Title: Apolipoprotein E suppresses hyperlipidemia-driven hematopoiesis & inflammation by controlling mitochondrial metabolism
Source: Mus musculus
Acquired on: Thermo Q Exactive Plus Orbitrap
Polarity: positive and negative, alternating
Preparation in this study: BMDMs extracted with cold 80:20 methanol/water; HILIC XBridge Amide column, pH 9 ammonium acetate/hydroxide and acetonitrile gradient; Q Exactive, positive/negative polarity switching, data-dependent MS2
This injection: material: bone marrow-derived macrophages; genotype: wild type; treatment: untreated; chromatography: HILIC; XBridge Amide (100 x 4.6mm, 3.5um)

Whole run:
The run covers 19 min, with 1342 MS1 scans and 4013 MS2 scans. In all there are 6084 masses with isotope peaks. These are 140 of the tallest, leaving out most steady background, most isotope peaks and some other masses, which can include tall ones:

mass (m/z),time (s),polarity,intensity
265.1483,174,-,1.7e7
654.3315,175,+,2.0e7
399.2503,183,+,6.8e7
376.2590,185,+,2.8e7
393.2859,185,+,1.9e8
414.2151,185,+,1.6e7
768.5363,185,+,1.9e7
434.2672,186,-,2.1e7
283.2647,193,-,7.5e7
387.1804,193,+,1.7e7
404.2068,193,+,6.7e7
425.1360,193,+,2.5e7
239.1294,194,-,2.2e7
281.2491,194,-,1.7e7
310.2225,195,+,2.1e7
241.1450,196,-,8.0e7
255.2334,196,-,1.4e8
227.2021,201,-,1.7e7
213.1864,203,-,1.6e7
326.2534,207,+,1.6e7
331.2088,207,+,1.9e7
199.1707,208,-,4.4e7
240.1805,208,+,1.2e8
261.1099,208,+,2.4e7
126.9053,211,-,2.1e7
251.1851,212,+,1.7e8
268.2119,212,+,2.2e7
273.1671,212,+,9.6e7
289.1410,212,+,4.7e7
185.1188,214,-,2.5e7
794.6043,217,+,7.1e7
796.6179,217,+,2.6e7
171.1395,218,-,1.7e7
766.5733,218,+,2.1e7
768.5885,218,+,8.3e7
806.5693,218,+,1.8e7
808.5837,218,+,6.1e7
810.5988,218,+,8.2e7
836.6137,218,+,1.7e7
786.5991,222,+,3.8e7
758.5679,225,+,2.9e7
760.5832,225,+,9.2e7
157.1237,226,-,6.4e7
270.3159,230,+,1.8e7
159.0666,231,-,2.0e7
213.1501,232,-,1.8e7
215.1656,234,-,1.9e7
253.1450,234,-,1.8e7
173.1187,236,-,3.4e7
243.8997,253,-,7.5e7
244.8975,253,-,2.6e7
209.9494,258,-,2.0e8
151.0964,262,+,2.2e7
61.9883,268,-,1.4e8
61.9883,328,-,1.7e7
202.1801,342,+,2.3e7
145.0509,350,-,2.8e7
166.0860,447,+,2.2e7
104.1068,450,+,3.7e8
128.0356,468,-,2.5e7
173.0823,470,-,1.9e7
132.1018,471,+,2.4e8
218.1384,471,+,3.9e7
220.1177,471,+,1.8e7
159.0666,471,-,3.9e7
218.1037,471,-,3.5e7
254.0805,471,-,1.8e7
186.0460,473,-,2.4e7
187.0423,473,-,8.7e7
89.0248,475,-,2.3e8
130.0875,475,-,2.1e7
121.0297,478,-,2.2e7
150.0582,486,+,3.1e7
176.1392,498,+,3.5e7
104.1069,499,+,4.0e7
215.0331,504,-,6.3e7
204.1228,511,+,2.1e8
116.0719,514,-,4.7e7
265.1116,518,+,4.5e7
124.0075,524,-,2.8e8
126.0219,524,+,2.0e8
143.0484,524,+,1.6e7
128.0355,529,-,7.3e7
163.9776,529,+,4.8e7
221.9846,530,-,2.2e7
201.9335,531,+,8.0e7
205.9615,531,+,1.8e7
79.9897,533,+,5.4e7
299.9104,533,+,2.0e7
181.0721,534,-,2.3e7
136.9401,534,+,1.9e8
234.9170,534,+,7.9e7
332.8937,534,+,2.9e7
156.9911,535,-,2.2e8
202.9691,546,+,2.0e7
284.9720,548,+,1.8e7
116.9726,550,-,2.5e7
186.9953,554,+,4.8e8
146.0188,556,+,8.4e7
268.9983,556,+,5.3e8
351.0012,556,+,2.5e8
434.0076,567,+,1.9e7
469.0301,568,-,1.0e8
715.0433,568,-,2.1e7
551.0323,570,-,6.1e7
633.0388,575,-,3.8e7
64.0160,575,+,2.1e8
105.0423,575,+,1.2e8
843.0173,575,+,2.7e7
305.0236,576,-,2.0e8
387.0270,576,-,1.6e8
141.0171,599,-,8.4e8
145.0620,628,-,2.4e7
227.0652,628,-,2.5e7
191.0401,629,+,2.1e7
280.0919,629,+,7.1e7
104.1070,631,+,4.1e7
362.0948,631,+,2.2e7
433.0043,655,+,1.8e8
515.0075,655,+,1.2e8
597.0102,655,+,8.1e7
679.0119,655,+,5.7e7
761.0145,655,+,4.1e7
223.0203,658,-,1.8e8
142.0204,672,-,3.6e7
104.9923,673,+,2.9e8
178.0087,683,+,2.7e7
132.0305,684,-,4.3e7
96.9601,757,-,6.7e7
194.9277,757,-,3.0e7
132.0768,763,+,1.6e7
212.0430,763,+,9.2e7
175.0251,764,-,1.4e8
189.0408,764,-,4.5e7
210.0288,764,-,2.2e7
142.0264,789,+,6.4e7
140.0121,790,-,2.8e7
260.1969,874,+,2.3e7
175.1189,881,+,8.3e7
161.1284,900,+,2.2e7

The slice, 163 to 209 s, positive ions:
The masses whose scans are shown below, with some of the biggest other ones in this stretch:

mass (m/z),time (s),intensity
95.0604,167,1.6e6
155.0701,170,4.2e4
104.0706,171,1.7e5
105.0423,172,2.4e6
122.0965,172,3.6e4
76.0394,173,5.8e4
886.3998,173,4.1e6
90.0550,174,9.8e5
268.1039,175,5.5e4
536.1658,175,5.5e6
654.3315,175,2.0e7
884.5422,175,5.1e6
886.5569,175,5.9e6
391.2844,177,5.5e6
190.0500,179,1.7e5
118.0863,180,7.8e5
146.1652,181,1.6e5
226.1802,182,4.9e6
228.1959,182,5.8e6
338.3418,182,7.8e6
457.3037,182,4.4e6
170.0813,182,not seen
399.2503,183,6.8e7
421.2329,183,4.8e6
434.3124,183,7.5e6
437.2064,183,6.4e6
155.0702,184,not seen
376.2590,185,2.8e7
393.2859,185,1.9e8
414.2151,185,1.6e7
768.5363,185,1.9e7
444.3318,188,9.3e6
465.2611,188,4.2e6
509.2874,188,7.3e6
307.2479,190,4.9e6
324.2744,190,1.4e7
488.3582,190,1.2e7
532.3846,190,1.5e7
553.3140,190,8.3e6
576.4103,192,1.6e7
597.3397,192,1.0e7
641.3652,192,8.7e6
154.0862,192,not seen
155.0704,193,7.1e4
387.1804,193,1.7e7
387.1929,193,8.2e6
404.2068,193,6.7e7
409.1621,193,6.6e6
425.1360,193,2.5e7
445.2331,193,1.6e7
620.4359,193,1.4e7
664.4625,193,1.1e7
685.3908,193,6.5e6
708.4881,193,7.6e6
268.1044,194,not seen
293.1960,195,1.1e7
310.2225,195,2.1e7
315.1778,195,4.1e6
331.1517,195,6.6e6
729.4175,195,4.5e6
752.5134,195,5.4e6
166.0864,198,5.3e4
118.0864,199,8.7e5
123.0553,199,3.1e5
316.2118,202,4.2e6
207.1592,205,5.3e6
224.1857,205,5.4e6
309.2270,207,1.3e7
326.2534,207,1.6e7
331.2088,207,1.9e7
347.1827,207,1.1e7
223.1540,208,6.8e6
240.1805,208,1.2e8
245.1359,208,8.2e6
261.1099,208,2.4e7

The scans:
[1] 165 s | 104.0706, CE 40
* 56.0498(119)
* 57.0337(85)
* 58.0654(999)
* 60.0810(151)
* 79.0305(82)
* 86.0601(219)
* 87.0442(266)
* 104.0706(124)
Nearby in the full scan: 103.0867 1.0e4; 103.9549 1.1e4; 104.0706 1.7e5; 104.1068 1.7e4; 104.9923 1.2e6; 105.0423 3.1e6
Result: C4H10NO2+; most likely C4H9NO2 as [M+H]+. No structure assigned.
Assigned peaks: 104.0706 C4H10NO2+ precursor; 87.0442 C4H7O2+ (NH3 lost); 86.0601 C4H8NO+ (H2O lost); 60.0810 C3H10N+ (CO2 lost); 58.0654 C3H8N+ (CH2O2 lost); 57.0337 C3H5O+ (CH5NO lost); 56.0498 C3H6N+ (CH4O2 lost)

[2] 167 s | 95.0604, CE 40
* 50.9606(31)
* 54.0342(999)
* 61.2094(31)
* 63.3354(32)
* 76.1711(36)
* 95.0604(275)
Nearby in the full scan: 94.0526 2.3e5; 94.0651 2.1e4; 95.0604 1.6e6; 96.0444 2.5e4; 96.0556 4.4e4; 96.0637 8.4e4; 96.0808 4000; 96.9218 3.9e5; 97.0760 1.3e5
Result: Composition C5H7N2+; not identified further.
Assigned peaks: 95.0604 C5H7N2+ precursor; 54.0342 C3H4N+ (C2H3N lost)

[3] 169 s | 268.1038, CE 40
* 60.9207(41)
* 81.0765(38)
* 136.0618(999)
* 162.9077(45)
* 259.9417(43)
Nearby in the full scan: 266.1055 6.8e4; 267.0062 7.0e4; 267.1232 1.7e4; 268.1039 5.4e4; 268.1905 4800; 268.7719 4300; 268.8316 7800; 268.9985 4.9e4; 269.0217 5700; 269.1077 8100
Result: Composition C10H14N5O4+; not identified further.
Candidates for C10H13N5O4 [M+H]+, with the chance of each: Adenosine, Nc1ncnc2c1ncn2C1OC(CO)C(O)C1O (30%); 2-(hydroxymethyl)-5-(2-imino-1H-purin-9-yl)oxolane-3,4-diol, N=c1nc2c(c[nH]1)ncn2C1OC(CO)C(O)C1O (6%); other (64%)
Assigned peaks: 136.0618 C5H6N5+

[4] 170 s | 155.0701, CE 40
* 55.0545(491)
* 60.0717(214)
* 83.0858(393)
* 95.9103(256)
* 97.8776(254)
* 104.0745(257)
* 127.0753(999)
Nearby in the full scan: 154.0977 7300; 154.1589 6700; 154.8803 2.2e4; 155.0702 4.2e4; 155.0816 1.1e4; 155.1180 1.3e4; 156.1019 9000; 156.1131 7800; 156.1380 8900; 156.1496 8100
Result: Composition C8H11O3+; not identified further.
Candidates for C8H10O3 [M+H]+, with the chance of each: 3-but-2-en-2-yloxolane-2,5-dione, CC=C(C)C1CC(=O)OC1=O (12%); 4-acetyl-5-oxohex-3-enal, CC(=O)C(=CCC=O)C(C)=O (7%); 2-acetyl-4,5-dimethylfuran-3-one, CC(=O)C1OC(C)=C(C)C1=O (4%); 3-butylideneoxolane-2,5-dione, CCCC=C1CC(=O)OC1=O (3%); other (74%)
Assigned peaks: 127.0753 C7H11O2+ (CO lost); 83.0858 C6H11+ (C2O3 lost); 55.0545 C4H7+

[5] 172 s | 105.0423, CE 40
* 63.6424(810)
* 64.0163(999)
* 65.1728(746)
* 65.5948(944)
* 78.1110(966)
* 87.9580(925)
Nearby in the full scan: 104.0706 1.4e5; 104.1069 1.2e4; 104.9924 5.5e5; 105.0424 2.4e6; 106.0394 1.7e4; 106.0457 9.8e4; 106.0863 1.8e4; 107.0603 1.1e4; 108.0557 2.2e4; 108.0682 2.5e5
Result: Tentative composition C4H6N2Na+. Much of the strong signal is not assigned to this ion.

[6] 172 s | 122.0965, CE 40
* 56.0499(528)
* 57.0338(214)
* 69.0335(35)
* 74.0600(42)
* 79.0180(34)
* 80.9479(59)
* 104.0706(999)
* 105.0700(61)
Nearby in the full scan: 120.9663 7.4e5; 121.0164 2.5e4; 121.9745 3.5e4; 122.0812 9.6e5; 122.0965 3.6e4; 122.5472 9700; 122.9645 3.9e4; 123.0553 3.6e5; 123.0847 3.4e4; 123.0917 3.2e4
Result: Composition C8H12N+; not identified further. The spectrum may be mixed.

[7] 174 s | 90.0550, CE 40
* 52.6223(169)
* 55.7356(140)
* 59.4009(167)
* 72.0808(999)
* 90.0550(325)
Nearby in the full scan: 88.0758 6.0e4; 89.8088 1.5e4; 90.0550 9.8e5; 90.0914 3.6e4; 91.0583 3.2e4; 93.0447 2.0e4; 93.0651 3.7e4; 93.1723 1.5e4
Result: Composition C3H8NO2+; not identified further. This scan alone may not settle the call. Much of the strong signal is not assigned to this ion.

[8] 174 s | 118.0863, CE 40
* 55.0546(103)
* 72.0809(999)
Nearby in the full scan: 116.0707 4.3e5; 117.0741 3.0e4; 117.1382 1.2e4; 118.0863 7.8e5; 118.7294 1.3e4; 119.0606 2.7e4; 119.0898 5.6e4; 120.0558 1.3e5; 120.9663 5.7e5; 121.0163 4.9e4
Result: Composition C5H12NO2+; not identified further.
Assigned peaks: 72.0809 C4H10N+ (CH2O2 lost); 55.0546 C4H7+ (CH5NO2 lost)

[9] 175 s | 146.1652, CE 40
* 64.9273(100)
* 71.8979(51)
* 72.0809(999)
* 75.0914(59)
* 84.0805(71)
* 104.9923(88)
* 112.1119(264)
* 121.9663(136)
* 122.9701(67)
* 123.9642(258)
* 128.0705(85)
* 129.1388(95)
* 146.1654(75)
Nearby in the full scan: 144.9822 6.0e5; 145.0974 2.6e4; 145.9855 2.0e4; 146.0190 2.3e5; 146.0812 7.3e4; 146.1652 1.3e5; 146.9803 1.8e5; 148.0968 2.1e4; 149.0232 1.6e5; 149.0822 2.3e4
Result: spermidine, NCCCCNCCCN or a close isomer (C7H19N3, [M+H]+). Likely class: Organonitrogen compounds.
Candidates for C7H19N3 [M+H]+, with the chance of each: spermidine, NCCCCNCCCN (50%); other (50%)
Assigned peaks: 146.1654 C7H20N3+ precursor; 129.1388 C7H17N2+ (NH3 lost); 75.0914 C3H11N2+ (C4H9N lost); 72.0809 C4H10N+ (C3H10N2 lost)

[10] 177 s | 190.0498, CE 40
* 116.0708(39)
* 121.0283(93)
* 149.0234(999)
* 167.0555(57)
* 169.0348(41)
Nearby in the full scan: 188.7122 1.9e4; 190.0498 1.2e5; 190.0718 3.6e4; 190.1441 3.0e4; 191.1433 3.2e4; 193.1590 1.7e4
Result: Tentative composition C10H8NO3+.
Assigned peaks: 149.0234 C8H5O3+ (C2H3N lost); 121.0283 C7H5O2+ (C3H3NO lost)

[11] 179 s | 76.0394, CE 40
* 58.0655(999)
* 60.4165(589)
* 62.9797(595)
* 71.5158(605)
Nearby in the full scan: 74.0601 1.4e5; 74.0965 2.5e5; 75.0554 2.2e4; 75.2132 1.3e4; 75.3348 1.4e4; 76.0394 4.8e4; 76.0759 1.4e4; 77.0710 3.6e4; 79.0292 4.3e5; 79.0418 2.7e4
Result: Tentative composition C2H6NO2+. This scan alone may not settle the call. Much of the strong signal is not assigned to this ion.

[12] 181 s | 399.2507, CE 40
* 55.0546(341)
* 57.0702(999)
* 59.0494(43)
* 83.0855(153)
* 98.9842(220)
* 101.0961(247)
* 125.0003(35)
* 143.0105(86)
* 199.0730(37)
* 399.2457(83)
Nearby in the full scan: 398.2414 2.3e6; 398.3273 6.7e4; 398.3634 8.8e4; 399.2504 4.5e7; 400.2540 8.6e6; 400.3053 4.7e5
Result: Level 2: Tri(butoxyethyl)phosphate | C18H39O7P | [M+H]+ | O(CCOCCCC)P(=O)(OCCOCCCC)OCCOCCCC.
Assigned peaks: 199.0730 C6H16O5P+; 143.0105 C2H8O5P+; 125.0003 C2H6O4P+; 101.0961 C6H13O+; 98.9842 H4O4P+; 83.0855 C6H11+; 59.0494 C3H7O+; 57.0702 C4H9+; 55.0546 C4H7+

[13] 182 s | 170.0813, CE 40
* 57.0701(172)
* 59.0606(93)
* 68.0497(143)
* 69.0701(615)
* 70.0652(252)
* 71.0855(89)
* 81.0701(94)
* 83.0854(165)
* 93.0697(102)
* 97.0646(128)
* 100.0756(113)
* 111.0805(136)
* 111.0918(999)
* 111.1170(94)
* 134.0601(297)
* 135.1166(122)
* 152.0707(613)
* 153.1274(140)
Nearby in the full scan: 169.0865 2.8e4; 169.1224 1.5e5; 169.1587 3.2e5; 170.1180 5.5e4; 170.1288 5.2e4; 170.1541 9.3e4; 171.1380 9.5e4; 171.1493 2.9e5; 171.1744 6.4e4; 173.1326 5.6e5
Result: C8H12NO3+; most likely C8H11NO3 as [M+H]+. No structure assigned.
Assigned peaks: 152.0707 C8H10NO2+ (H2O lost); 134.0601 C8H8NO+ (2 H2O lost); 111.0805 C7H11O+ (CHNO2 lost); 100.0756 C5H10NO+ (C3H2O2 lost); 97.0646 C6H9O+ (C2H3NO2 lost); 93.0697 C7H9+ (CH3NO3 lost); 83.0854 C6H11+ (C2HNO3 lost); 81.0701 C6H9+ (C2H3NO3 lost); 71.0855 C5H11+ (C3HNO3 lost); 70.0652 C4H8N+; 69.0701 C5H9+; 68.0497 C4H6N+; 57.0701 C4H9+

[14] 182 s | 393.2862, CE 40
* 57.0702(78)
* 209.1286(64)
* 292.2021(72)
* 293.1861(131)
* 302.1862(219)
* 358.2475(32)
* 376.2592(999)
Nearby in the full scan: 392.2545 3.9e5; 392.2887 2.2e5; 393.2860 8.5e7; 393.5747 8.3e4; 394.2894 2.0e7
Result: [M+NH4]+ of C21H33N3O3; best candidate, uncertain: CC(C)(C)C(=O)Nc1cc(NC(=O)C(C)(C)C)cc(NC(=O)C(C)(C)C)c1. Likely class: Benzene and substituted derivatives.
Candidates for C21H33N3O3 [M+NH4]+, with the chance of each: CC(C)(C)C(=O)Nc1cc(NC(=O)C(C)(C)C)cc(NC(=O)C(C)(C)C)c1 (65%); N-[3,5-bis(2-methylbutanoylamino)phenyl]-2-methylbutanamide, CCC(C)C(=O)Nc1cc(NC(=O)C(C)CC)cc(NC(=O)C(C)CC)c1 (5%); other (30%)
Assigned peaks: 376.2592 C21H34N3O3+ (NH3 lost); 293.1861 C16H25N2O3+; 292.2021 C16H26N3O2+; 209.1286 C11H17N2O2+; 57.0702 C4H9+

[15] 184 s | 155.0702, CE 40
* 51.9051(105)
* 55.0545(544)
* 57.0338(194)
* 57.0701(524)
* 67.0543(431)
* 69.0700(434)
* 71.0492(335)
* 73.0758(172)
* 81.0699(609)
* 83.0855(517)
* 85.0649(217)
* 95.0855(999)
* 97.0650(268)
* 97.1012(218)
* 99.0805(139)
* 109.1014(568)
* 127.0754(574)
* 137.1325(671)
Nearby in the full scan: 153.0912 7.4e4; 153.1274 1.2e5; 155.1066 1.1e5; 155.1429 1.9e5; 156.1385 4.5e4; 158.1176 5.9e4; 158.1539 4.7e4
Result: Composition C8H11O3+; not identified further.
Candidates for C8H10O3 [M+H]+, with the chance of each: hexahydrophthalic anhydride, O=C1OC(=O)C2CCCCC12 (7%); Hydroxytyrosol, OCCc1ccc(O)c(O)c1 (6%); other (87%)
Assigned peaks: 127.0754 C7H11O2+ (CO lost); 99.0805 C6H11O+ (C2O2 lost); 97.0650 C6H9O+ (C2H2O2 lost); 85.0649 C5H9O+ (C3H2O2 lost); 83.0855 C6H11+ (C2O3 lost); 81.0699 C6H9+ (C2H2O3 lost); 71.0492 C4H7O+ (C4H4O2 lost); 69.0700 C5H9+ (C3H2O3 lost); 67.0543 C5H7+ (C3H4O3 lost); 57.0701 C4H9+ (C4H2O3 lost); 57.0338 C3H5O+ (C5H6O2 lost); 55.0545 C4H7+

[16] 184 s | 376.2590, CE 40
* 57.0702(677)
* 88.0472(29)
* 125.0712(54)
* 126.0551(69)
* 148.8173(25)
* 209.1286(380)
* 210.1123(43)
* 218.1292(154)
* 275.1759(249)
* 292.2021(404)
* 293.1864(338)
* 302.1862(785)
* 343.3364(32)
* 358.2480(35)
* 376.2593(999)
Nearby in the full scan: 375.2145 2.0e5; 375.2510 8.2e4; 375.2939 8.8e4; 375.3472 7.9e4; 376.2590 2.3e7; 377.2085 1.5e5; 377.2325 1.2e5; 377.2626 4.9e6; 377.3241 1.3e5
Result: Comes out with scan 14, and the two masses fit one molecule, C21H33N3O3, as [M+NH4]+ there and [M+H]+ here. That would make the ion C21H34N3O3+.
Assigned peaks: 376.2593 C21H34N3O3+ precursor; 358.2480 C21H32N3O2+ (H2O lost); 302.1862 C17H24N3O2+ (C4H10O lost); 293.1864 C16H25N2O3+ (C5H9N lost); 292.2021 C16H26N3O2+ (C5H8O lost); 275.1759 C16H23N2O2+; 218.1292 C12H16N3O+; 210.1123 C11H16NO3+; 209.1286 C11H17N2O2+; 126.0551 C6H8NO2+; 125.0712 C6H9N2O+; 57.0702 C4H9+

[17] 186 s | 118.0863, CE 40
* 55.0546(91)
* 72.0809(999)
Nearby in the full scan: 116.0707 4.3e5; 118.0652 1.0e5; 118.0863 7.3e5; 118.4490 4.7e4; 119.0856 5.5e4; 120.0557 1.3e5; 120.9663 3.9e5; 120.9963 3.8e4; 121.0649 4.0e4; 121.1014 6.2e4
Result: Composition C5H12NO2+; not identified further. Likely class: Carboxylic acids and derivatives.
Assigned peaks: 72.0809 C4H10N+ (CH2O2 lost); 55.0546 C4H7+ (CH5NO2 lost)

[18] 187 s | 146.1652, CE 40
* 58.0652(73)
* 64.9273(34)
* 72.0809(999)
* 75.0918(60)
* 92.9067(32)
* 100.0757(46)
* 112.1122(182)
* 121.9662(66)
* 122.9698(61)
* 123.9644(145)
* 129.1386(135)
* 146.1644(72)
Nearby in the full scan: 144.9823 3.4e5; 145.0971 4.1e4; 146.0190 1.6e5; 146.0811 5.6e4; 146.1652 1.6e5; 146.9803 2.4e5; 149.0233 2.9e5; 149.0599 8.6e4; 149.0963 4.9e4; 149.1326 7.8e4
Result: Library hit: spermidine; C7H19N3; [M+H]+; C(CN)CNCCCCN. Isomers are not excluded.
Assigned peaks: 146.1644 C7H20N3+ precursor; 129.1386 C7H17N2+ (NH3 lost); 75.0918 C3H11N2+ (C4H9N lost); 72.0809 C4H10N+ (C3H10N2 lost); 58.0652 C3H8N+ (C4H12N2 lost)

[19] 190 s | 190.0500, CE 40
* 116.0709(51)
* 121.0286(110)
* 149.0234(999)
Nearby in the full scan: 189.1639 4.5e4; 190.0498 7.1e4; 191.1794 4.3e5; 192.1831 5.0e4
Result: Composition C10H8NO3+; not identified further.
Assigned peaks: 149.0234 C8H5O3+ (C2H3N lost); 121.0286 C7H5O2+ (C3H3NO lost)

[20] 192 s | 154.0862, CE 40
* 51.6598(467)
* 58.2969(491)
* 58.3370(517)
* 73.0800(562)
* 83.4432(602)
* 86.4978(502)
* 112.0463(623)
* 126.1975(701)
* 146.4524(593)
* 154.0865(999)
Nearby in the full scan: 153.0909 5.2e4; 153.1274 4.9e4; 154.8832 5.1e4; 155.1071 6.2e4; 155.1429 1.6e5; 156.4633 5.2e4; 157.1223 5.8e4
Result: Composition C8H12NO2+; not identified further. This scan alone may not settle the call. Much of the strong signal is not assigned to this ion.

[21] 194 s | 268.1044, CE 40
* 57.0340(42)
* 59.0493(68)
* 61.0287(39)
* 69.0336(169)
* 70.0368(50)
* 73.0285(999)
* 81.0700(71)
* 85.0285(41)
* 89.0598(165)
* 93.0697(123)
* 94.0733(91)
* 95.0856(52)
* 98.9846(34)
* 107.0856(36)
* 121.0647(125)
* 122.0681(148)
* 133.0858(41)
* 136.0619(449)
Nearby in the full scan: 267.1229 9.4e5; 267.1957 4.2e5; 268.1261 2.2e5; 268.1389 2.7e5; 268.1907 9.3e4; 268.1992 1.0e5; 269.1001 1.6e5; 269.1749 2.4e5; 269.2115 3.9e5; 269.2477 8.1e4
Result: C10H14N5O4+; most likely C10H13N5O4 as [M+H]+. No structure assigned.
Assigned peaks: 136.0619 C5H6N5+; 95.0856 C7H11+; 93.0697 C7H9+; 89.0598 C4H9O2+; 85.0285 C4H5O2+; 81.0700 C6H9+; 73.0285 C3H5O2+; 69.0336 C4H5O+; 59.0493 C3H7O+; 57.0340 C3H5O+

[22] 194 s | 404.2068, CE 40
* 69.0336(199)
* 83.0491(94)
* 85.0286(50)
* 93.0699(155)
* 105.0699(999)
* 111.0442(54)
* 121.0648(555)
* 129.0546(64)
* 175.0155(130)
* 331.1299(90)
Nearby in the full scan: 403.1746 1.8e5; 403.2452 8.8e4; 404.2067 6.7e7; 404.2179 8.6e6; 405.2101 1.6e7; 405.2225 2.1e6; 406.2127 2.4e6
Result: C22H30NO6+; most likely C22H26O6 as [M+NH4]+. No structure assigned.
Candidates for C22H26O6 [M+NH4]+, with the chance of each: Cc1ccc(C2OC3COC(c4ccc(C)cc4)OC3C(C(O)CO)O2)cc1 (41%); Cc1ccc(C2OCC(C(O)C(O)C3COC(c4ccc(C)cc4)O3)O2)cc1 (9%); Cc1ccccc1C1OC2COC(c3ccccc3C)OC2C(C(O)CO)O1 (4%); Cc1ccc(C2OCC(C3OC(c4ccc(C)cc4)OC3C(O)CO)O2)cc1 (3%); other (43%)
Assigned peaks: 129.0546 C6H9O3+; 121.0648 C8H9O+; 111.0442 C6H7O2+; 105.0699 C8H9+; 93.0699 C7H9+; 85.0286 C4H5O2+; 83.0491 C5H7O+; 69.0336 C4H5O+

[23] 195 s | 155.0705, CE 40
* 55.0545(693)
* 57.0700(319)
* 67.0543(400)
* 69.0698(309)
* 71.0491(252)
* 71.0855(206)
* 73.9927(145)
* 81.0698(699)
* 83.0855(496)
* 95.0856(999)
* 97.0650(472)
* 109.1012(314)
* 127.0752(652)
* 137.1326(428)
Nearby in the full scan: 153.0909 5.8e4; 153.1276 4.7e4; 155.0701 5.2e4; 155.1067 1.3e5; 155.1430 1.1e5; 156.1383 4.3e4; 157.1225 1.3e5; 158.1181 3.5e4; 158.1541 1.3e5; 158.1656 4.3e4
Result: Composition C8H11O3+; not identified further.
Candidates for C8H10O3 [M+H]+, with the chance of each: hexahydrophthalic anhydride, O=C1OC(=O)C2CCCCC12 (7%); Hydroxytyrosol, OCCc1ccc(O)c(O)c1 (6%); other (87%)
Assigned peaks: 127.0752 C7H11O2+ (CO lost); 97.0650 C6H9O+ (C2H2O2 lost); 83.0855 C6H11+ (C2O3 lost); 81.0698 C6H9+ (C2H2O3 lost); 71.0855 C5H11+ (C3O3 lost); 71.0491 C4H7O+ (C4H4O2 lost); 69.0698 C5H9+ (C3H2O3 lost); 67.0543 C5H7+ (C3H4O3 lost); 57.0700 C4H9+ (C4H2O3 lost); 55.0545 C4H7+

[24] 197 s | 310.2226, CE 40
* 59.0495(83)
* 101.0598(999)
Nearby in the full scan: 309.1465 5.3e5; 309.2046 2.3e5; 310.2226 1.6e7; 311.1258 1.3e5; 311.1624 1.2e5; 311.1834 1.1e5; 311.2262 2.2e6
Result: C14H32NO6+; most likely C14H28O6 as [M+NH4]+. No structure assigned.
Assigned peaks: 101.0598 C5H9O2+; 59.0495 C3H7O+

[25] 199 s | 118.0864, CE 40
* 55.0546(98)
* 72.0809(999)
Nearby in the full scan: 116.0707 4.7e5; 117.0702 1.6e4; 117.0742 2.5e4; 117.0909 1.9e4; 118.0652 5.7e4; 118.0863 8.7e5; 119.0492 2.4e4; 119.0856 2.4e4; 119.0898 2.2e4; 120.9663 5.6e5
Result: Composition C5H12NO2+; not identified further. Likely class: Carboxylic acids and derivatives.
Assigned peaks: 72.0809 C4H10N+ (CH2O2 lost); 55.0546 C4H7+ (CH5NO2 lost)

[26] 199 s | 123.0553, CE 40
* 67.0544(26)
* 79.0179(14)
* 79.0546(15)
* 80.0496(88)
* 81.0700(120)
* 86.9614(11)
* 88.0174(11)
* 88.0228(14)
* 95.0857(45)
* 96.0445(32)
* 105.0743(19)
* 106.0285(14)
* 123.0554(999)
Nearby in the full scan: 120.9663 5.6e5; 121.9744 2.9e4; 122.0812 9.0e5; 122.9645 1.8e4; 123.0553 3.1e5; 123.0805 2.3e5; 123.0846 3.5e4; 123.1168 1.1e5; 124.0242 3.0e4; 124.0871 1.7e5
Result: Composition C6H7N2O+; not identified further. The spectrum may be mixed.

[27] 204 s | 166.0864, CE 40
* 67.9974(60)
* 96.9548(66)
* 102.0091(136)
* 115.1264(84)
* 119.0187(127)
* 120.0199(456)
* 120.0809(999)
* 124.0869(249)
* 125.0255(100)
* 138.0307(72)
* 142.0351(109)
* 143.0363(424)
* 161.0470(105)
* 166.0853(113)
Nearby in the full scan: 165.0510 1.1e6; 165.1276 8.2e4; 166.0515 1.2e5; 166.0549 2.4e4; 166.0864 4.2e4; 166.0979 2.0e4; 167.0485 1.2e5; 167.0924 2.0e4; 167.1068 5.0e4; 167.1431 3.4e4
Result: Precursor loses CH2O2 to 120.0809. Small ions: 124.0869 C6H10N3+, 120.0809 C8H10N+. No confident formula. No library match. The spectrum may be mixed.

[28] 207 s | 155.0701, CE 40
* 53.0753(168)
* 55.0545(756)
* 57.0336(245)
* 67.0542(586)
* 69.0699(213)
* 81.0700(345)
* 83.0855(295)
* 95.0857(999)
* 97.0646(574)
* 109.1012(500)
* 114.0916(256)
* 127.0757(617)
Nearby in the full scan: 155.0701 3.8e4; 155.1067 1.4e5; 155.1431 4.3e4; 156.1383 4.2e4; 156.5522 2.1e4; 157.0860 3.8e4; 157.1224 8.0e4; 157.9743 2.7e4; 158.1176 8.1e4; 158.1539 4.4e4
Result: Composition C8H11O3+; not identified further.
Assigned peaks: 127.0757 C7H11O2+ (CO lost); 97.0646 C6H9O+ (C2H2O2 lost); 83.0855 C6H11+ (C2O3 lost); 81.0700 C6H9+ (C2H2O3 lost); 69.0699 C5H9+ (C3H2O3 lost); 67.0542 C5H7+ (C3H4O3 lost); 57.0336 C3H5O+ (C5H6O2 lost); 55.0545 C4H7+

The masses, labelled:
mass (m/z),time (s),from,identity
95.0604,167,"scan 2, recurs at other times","C5H7N2+ (perhaps background, or a peak's tail)"
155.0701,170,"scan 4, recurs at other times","C8H11O3+ (perhaps background, or a peak's tail)"
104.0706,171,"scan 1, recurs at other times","probably C4H9NO2 [M+H]+ (perhaps background, or a peak's tail)"
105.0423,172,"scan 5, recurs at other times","tentatively C4H6N2Na+ (the spectrum may be mixed) (perhaps background, or a peak's tail)"
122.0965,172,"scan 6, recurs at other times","probably C8H12N+ (the spectrum may be mixed) (perhaps background, or a peak's tail)"
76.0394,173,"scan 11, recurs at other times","tentatively C2H6NO2+ (the spectrum may be mixed) (perhaps background, or a peak's tail)"
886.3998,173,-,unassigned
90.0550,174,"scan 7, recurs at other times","probably C3H8NO2+ (the spectrum may be mixed) (perhaps background, or a peak's tail)"
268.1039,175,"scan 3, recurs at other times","C10H14N5O4+ (perhaps background, or a peak's tail)"
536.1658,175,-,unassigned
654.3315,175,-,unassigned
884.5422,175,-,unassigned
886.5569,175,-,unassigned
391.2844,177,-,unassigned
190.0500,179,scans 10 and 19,tentatively C10H8NO3+
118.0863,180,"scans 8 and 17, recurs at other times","C5H12NO2+ (perhaps background, or a peak's tail)"
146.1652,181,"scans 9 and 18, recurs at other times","spermidine or an isomer, C7H19N3 [M+H]+ (perhaps background, or a peak's tail)"
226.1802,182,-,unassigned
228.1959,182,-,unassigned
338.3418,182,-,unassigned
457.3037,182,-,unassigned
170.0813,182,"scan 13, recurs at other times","probably C8H11NO3 [M+H]+ (not in the survey scan, so doubtful) (perhaps background, or a peak's tail)"
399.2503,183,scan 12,"putatively Tri(butoxyethyl)phosphate, C18H39O7P [M+H]+, usually a lab contaminant"
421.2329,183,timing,"probably [M+Na]+ of the molecule that gives 399.2503 (putatively Tri(butoxyethyl)phosphate), usually a lab contaminant"
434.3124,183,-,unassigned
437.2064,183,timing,"probably [M+K]+ of the molecule that gives 399.2503 (putatively Tri(butoxyethyl)phosphate), usually a lab contaminant"
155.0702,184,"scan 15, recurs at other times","C8H11O3+ (not in the survey scan, so doubtful) (perhaps background, or a peak's tail)"
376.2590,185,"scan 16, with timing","probably [M+H]+ of the molecule that gives 393.2859 (C21H33N3O3), usually a lab contaminant"
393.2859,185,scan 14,"tentatively CC(C)(C)C(=O)Nc1cc(NC(=O)C(C)(C)C)cc(NC(=O)C(C)(C)C)c1, C21H33N3O3 [M+NH4]+, usually a lab contaminant"
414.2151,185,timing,"probably [M+K]+ of the molecule that gives 393.2859 (C21H33N3O3), usually a lab contaminant"
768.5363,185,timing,"probably [2M+NH4]+ of the molecule that gives 393.2859 (C21H33N3O3), usually a lab contaminant"
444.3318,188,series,"probably a PEG-type polymer or detergent, in a series with steps of C2H4O"
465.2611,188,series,"probably a PEG-type polymer or detergent, in a series with steps of C2H4O"
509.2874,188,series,"probably a PEG-type polymer or detergent, in a series with steps of C2H4O"
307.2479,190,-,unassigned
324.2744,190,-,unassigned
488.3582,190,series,"probably a PEG-type polymer or detergent, in a series with steps of C2H4O"
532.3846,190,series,"probably a PEG-type polymer or detergent, in a series with steps of C2H4O"
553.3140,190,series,"probably a PEG-type polymer or detergent, in a series with steps of C2H4O"
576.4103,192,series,"probably a PEG-type polymer or detergent, in a series with steps of C2H4O"
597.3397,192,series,"probably a PEG-type polymer or detergent, in a series with steps of C2H4O"
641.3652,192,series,"probably a PEG-type polymer or detergent, in a series with steps of C2H4O"
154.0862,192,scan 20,"probably C8H12NO2+ (the spectrum may be mixed) (not in the survey scan, so doubtful)"
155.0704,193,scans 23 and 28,C8H11O3+
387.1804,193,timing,probably [M+H]+ of the molecule that gives 404.2068 (C22H26O6)
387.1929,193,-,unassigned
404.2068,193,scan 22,probably C22H26O6 [M+NH4]+
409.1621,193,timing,probably [M+Na]+ of the molecule that gives 404.2068 (C22H26O6)
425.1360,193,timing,probably [M+K]+ of the molecule that gives 404.2068 (C22H26O6)
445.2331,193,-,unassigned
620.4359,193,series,"probably a PEG-type polymer or detergent, in a series with steps of C2H4O"
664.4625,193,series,"probably a PEG-type polymer or detergent, in a series with steps of C2H4O"
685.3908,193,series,"probably a PEG-type polymer or detergent, in a series with steps of C2H4O"
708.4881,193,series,"probably a PEG-type polymer or detergent, in a series with steps of C2H4O"
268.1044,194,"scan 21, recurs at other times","probably C10H13N5O4 [M+H]+ (not in the survey scan, so doubtful) (perhaps background, or a peak's tail)"
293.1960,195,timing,probably [M+H]+ of the molecule that gives 310.2225 (C14H28O6)
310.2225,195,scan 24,probably C14H28O6 [M+NH4]+
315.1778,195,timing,probably [M+Na]+ of the molecule that gives 310.2225 (C14H28O6)
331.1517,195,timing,probably [M+K]+ of the molecule that gives 310.2225 (C14H28O6)
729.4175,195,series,"probably a PEG-type polymer or detergent, in a series with steps of C2H4O"
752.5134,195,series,"probably a PEG-type polymer or detergent, in a series with steps of C2H4O"
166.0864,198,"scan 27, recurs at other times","unassigned (perhaps background, or a peak's tail)"
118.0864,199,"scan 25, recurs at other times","C5H12NO2+ (perhaps background, or a peak's tail)"
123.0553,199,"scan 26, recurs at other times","probably C6H7N2O+ (the spectrum may be mixed) (perhaps background, or a peak's tail)"
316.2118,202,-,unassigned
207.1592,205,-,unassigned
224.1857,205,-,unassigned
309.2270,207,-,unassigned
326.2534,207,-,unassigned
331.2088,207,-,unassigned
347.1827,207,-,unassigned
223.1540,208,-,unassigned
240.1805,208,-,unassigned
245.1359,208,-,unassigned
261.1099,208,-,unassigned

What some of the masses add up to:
- At 183 s, 3 masses probably come from one molecule, putatively Tri(butoxyethyl)phosphate (C18H39O7P), usually a lab contaminant: 399.2503 [M+H]+, 421.2329 [M+Na]+ and 437.2064 [M+K]+.
- At 185 s, 4 masses probably come from one molecule, tentatively CC(C)(C)C(=O)Nc1cc(NC(=O)C(C)(C)C)cc(NC(=O)C(C)(C)C)c1 (C21H33N3O3), usually a lab contaminant: 393.2859 [M+NH4]+, 376.2590 [M+H]+, 414.2151 [M+K]+ and 768.5363 [2M+NH4]+.
- At 193 s, 4 masses probably come from one molecule, C22H26O6: 404.2068 [M+NH4]+, 387.1804 [M+H]+, 409.1621 [M+Na]+ and 425.1360 [M+K]+.
- At 195 s, 4 masses probably come from one molecule, C14H28O6: 310.2225 [M+NH4]+, 293.1960 [M+H]+, 315.1778 [M+Na]+ and 331.1517 [M+K]+.